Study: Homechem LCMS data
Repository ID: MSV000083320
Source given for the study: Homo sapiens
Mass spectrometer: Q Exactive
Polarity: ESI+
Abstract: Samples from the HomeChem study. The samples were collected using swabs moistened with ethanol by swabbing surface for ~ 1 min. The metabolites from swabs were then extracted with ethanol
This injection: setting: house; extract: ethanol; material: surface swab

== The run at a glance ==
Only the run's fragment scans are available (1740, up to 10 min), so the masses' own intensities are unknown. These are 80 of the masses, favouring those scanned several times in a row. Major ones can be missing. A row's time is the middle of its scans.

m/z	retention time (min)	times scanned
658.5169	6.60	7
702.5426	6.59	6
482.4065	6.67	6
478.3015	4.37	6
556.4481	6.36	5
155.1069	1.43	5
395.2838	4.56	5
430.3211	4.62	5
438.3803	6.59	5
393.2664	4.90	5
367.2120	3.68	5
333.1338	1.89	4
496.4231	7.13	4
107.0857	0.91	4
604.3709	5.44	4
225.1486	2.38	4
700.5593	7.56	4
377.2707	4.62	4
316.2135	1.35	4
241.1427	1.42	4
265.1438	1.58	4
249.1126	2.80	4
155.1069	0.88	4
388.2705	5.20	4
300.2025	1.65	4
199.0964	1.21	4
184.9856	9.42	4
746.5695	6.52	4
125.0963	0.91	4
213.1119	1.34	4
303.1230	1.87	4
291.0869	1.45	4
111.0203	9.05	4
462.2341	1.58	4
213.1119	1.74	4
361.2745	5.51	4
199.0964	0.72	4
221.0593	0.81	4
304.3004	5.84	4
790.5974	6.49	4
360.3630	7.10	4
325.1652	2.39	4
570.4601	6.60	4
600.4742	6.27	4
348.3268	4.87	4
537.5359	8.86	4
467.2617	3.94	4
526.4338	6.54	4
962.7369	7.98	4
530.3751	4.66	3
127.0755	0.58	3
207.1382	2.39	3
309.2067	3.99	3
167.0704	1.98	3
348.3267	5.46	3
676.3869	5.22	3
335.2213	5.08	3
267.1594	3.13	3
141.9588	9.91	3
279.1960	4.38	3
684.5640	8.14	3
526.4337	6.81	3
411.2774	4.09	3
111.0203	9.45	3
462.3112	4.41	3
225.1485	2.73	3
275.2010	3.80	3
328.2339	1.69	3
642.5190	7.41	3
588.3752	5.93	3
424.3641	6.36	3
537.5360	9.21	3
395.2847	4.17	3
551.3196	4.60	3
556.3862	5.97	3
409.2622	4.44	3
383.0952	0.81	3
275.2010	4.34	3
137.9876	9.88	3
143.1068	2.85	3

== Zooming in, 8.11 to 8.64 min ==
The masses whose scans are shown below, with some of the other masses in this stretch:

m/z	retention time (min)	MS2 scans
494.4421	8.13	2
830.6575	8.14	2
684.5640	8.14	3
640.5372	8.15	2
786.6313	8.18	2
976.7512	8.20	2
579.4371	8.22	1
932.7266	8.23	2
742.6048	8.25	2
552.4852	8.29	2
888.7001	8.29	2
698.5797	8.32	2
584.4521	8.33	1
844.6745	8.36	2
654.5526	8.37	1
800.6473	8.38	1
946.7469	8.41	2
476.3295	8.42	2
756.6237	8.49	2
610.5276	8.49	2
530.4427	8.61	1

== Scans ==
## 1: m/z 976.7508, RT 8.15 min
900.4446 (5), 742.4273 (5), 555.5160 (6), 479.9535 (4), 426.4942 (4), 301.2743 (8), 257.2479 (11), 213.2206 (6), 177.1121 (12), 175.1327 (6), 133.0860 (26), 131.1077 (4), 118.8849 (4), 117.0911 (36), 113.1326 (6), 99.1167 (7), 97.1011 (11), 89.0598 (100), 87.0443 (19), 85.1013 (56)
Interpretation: Fragments with one fitting formula: 133.0860 C6H13O3+, 117.0911 C6H13O2+, 113.1326 C8H17+, 99.1167 C7H15+, 97.1011 C7H13+, 89.0598 C4H9O2+, 87.0443 C4H7O2+, 85.1013 C6H13+.

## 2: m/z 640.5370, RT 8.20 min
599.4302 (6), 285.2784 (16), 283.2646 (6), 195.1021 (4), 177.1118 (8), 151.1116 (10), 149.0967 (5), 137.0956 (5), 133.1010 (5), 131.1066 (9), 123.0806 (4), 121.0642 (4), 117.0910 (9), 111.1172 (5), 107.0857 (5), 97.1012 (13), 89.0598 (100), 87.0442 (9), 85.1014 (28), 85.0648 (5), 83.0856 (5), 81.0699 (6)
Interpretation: Tentatively CCCCCCCCCCCCCCCOCC(C)OCC(C)OCC(C)OCCOCCOCCOCCOCCO or a related isomer (C34H70O9, [M+NH4]+). Estimated probability 0.51. Likely class: Organooxygen compounds. A better scan would help confirm this.
Fragment ions: m/z 285.2784 C18H37O2+ | m/z 195.1021 C11H15O3+ | m/z 151.1116 C10H15O+ | m/z 149.0967 C10H13O+ | m/z 137.0956 C9H13O+ | m/z 133.1010 C10H13+ | m/z 131.1066 C7H15O2+ | m/z 121.0642 C8H9O+ | m/z 117.0910 C6H13O2+ | m/z 111.1172 C8H15+ | m/z 107.0857 C8H11+ | m/z 97.1012 C7H13+ | m/z 87.0442 C4H7O2+ | m/z 85.1014 C6H13+ | m/z 85.0648 C5H9O+ | m/z 83.0856 C6H11+ | m/z 81.0699 C6H9+

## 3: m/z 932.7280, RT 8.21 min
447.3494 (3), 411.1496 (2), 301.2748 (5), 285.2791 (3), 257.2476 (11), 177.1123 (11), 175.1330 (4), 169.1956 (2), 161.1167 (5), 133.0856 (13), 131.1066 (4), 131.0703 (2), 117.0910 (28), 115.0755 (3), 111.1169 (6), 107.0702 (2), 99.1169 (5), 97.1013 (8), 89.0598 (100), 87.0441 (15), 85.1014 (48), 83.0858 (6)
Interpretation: C48H102NO15+; most likely C48H98O15 as [M+NH4]+. No structure assigned. Estimated probability 0.71.
Fragment ions: m/z 301.2748 C18H37O3+ | m/z 257.2476 C16H33O2+ | m/z 177.1123 C8H17O4+ | m/z 161.1167 C8H17O3+ | m/z 133.0856 C6H13O3+ | m/z 131.1066 C7H15O2+ | m/z 117.0910 C6H13O2+ | m/z 111.1169 C8H15+ | m/z 99.1169 C7H15+ | m/z 97.1013 C7H13+ | m/z 89.0598 C4H9O2+ | m/z 87.0441 C4H7O2+ | m/z 85.1014 C6H13+ | m/z 83.0858 C6H11+

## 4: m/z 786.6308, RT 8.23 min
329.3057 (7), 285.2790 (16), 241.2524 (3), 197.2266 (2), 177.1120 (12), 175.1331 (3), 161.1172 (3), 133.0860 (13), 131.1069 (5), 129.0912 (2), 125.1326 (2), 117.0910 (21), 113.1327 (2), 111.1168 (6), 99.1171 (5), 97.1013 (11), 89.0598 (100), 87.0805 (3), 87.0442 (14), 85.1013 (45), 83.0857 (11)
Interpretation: Tentatively CCCCCCCCCCCCCCOCC(C)OCC(C)OCC(C)OCC(C)OCC(C)OCCOCCOCCOCCOCCOCCO or a related isomer (C41H84O12, [M+NH4]+). Estimated probability 0.52. Likely class: Organooxygen compounds.
Ranked candidates for C41H84O12 [M+NH4]+: CCCCCCCCCCCCCCOCC(C)OCC(C)OCC(C)OCC(C)OCC(C)OCCOCCOCCOCCOCCOCCO 12% | none of these 88%
Fragment ions: m/z 329.3057 C20H41O3+ | m/z 285.2790 C18H37O2+ | m/z 131.1069 C7H15O2+ | m/z 117.0910 C6H13O2+ | m/z 111.1168 C8H15+ | m/z 99.1171 C7H15+ | m/z 97.1013 C7H13+ | m/z 87.0442 C4H7O2+ | m/z 85.1013 C6H13+ | m/z 83.0857 C6H11+

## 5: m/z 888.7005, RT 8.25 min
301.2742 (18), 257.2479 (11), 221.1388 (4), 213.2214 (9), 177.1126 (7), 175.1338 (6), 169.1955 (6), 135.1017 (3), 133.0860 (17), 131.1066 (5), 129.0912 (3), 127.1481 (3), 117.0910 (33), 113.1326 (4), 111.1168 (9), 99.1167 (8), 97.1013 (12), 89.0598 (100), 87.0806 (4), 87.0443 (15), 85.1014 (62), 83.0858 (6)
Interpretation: C46H98NO14+; most likely C46H94O14 as [M+NH4]+. No structure assigned. Estimated probability 0.79.
Fragment ions: m/z 301.2742 C18H37O3+ | m/z 257.2479 C16H33O2+ | m/z 221.1388 C10H21O5+ | m/z 213.2214 C14H29O+ | m/z 177.1126 C8H17O4+ | m/z 175.1338 C9H19O3+ | m/z 169.1955 C12H25+ | m/z 133.0860 C6H13O3+ | m/z 131.1066 C7H15O2+ | m/z 117.0910 C6H13O2+ | m/z 113.1326 C8H17+ | m/z 111.1168 C8H15+ | m/z 99.1167 C7H15+ | m/z 97.1013 C7H13+ | m/z 89.0598 C4H9O2+ | m/z 87.0806 C5H11O+ | m/z 87.0443 C4H7O2+ | m/z 85.1014 C6H13+ | m/z 83.0858 C6H11+

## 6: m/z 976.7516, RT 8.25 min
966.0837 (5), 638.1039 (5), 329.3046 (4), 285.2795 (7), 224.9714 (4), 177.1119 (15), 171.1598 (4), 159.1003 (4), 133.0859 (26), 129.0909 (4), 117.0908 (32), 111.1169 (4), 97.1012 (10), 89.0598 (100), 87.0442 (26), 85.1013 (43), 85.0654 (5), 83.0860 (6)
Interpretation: Fragments with one fitting formula: 133.0859 C6H13O3+, 117.0908 C6H13O2+, 97.1012 C7H13+, 89.0598 C4H9O2+, 87.0442 C4H7O2+, 85.1013 C6H13+, 83.0860 C6H11+.

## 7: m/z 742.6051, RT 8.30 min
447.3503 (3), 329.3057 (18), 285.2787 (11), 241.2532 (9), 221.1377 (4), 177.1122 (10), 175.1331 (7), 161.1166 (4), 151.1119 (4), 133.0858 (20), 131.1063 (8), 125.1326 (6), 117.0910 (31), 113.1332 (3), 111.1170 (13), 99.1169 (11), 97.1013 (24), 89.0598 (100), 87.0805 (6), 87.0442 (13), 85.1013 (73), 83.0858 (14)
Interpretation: C39H84NO11+; most likely C39H80O11 as [M+NH4]+. No structure assigned. Estimated probability 0.87. Likely class: Organooxygen compounds.
Fragment ions: m/z 329.3057 C20H41O3+ | m/z 285.2787 C18H37O2+ | m/z 241.2532 C16H33O+ | m/z 175.1331 C9H19O3+ | m/z 131.1063 C7H15O2+ | m/z 125.1326 C9H17+ | m/z 117.0910 C6H13O2+ | m/z 111.1170 C8H15+ | m/z 99.1169 C7H15+ | m/z 97.1013 C7H13+ | m/z 87.0805 C5H11O+ | m/z 87.0442 C4H7O2+ | m/z 85.1013 C6H13+ | m/z 83.0858 C6H11+

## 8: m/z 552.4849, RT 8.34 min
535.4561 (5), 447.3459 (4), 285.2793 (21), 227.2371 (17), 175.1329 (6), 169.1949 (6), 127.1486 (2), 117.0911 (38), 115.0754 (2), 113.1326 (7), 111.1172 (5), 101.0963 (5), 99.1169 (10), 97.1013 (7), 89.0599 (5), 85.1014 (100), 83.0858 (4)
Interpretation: Tentatively CCCCCCCCCCCCOCC(C)OCC(C)OCC(C)OCC(C)OCC(C)OCC(C)O or a related isomer (C30H62O7, [M+NH4]+). Estimated probability 0.53. Likely class: Organooxygen compounds.
Fragment ions: m/z 535.4561 C30H63O7+ (loss of NH3) | m/z 285.2793 C18H37O2+ | m/z 227.2371 C15H31O+ | m/z 175.1329 C9H19O3+ | m/z 169.1949 C12H25+ | m/z 117.0911 C6H13O2+ | m/z 113.1326 C8H17+ | m/z 111.1172 C8H15+ | m/z 101.0963 C6H13O+ | m/z 99.1169 C7H15+ | m/z 97.1013 C7H13+ | m/z 85.1014 C6H13+

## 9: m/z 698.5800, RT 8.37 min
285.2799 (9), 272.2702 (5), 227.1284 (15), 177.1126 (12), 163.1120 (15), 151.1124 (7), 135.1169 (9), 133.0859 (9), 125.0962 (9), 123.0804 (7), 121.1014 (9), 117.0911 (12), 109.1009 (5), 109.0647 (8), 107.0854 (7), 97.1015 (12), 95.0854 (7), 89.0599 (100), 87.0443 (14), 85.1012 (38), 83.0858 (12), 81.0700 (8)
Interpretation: C37H80NO10+; most likely C37H76O10 as [M+NH4]+. No structure assigned. A better scan would help confirm this. Estimated probability 0.76.
Ranked candidates for C37H76O10 [M+NH4]+: CCCCCCCCCCOCC(C)OCC(C)OCC(C)OCC(C)OCC(C)OCC(C)OCC(C)OCC(C)OCC(C)O (in silico) 13% | none of these 87%
Fragment ions: m/z 285.2799 C18H37O2+ | m/z 227.1284 C12H19O4+ | m/z 163.1120 C11H15O+ | m/z 151.1124 C10H15O+ | m/z 135.1169 C10H15+ | m/z 117.0911 C6H13O2+ | m/z 109.1009 C8H13+ | m/z 109.0647 C7H9O+ | m/z 107.0854 C8H11+ | m/z 97.1015 C7H13+ | m/z 95.0854 C7H11+ | m/z 87.0443 C4H7O2+ | m/z 85.1012 C6H13+ | m/z 83.0858 C6H11+ | m/z 81.0700 C6H9+

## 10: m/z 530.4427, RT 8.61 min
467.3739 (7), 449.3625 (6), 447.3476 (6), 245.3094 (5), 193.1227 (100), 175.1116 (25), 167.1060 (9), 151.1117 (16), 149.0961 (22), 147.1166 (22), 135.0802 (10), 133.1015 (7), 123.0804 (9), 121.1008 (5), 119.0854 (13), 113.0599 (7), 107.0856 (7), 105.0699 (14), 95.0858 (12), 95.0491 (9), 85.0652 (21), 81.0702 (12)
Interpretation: C30H60NO6+; most likely C30H56O6 as [M+NH4]+. No structure assigned. Estimated probability 0.73.
Fragment ions: m/z 467.3739 C28H51O5+ | m/z 449.3625 C28H49O4+ | m/z 193.1227 C12H17O2+ | m/z 175.1116 C12H15O+ | m/z 167.1060 C10H15O2+ | m/z 151.1117 C10H15O+ | m/z 149.0961 C10H13O+ | m/z 147.1166 C11H15+ | m/z 133.1015 C10H13+ | m/z 119.0854 C9H11+ | m/z 113.0599 C6H9O2+ | m/z 107.0856 C8H11+ | m/z 105.0699 C8H9+ | m/z 95.0858 C7H11+ | m/z 95.0491 C6H7O+ | m/z 85.0652 C5H9O+ | m/z 81.0702 C6H9+

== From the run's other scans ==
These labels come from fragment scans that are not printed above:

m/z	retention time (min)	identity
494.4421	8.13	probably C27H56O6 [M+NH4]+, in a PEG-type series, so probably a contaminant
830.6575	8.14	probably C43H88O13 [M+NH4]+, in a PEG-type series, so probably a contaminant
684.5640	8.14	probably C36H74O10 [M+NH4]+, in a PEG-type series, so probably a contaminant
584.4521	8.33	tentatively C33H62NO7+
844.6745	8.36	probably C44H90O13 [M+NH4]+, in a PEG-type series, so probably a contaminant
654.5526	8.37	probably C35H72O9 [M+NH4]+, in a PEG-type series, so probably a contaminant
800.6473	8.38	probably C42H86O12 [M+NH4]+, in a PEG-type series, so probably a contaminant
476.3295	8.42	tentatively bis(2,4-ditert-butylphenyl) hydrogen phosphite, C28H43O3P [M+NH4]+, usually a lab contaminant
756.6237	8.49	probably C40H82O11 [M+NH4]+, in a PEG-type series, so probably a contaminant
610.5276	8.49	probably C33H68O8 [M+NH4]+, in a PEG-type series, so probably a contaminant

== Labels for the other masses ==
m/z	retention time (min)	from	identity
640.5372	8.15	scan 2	tentatively CCCCCCCCCCCCCCCOCC(C)OCC(C)OCC(C)OCCOCCOCCOCCOCCO or an isomer, C34H70O9 [M+NH4]+, usually a lab contaminant
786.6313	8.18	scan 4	tentatively CCCCCCCCCCCCCCOCC(C)OCC(C)OCC(C)OCC(C)OCC(C)OCCOCCOCCOCCOCCOCCO or an isomer, C41H84O12 [M+NH4]+, usually a lab contaminant
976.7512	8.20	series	likely a PEG-type polymer or detergent, one of a series with steps of C2H4O
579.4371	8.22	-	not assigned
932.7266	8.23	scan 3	probably C48H98O15 [M+NH4]+, in a PEG-type series, so probably a contaminant
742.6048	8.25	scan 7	probably C39H80O11 [M+NH4]+, in a PEG-type series, so probably a contaminant
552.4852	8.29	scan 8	tentatively CCCCCCCCCCCCOCC(C)OCC(C)OCC(C)OCC(C)OCC(C)OCC(C)O or an isomer, C30H62O7 [M+NH4]+, usually a lab contaminant
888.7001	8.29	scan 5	probably C46H94O14 [M+NH4]+, in a PEG-type series, so probably a contaminant
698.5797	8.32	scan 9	probably C37H76O10 [M+NH4]+, in a PEG-type series, so probably a contaminant
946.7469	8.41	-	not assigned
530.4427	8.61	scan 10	probably C30H56O6 [M+NH4]+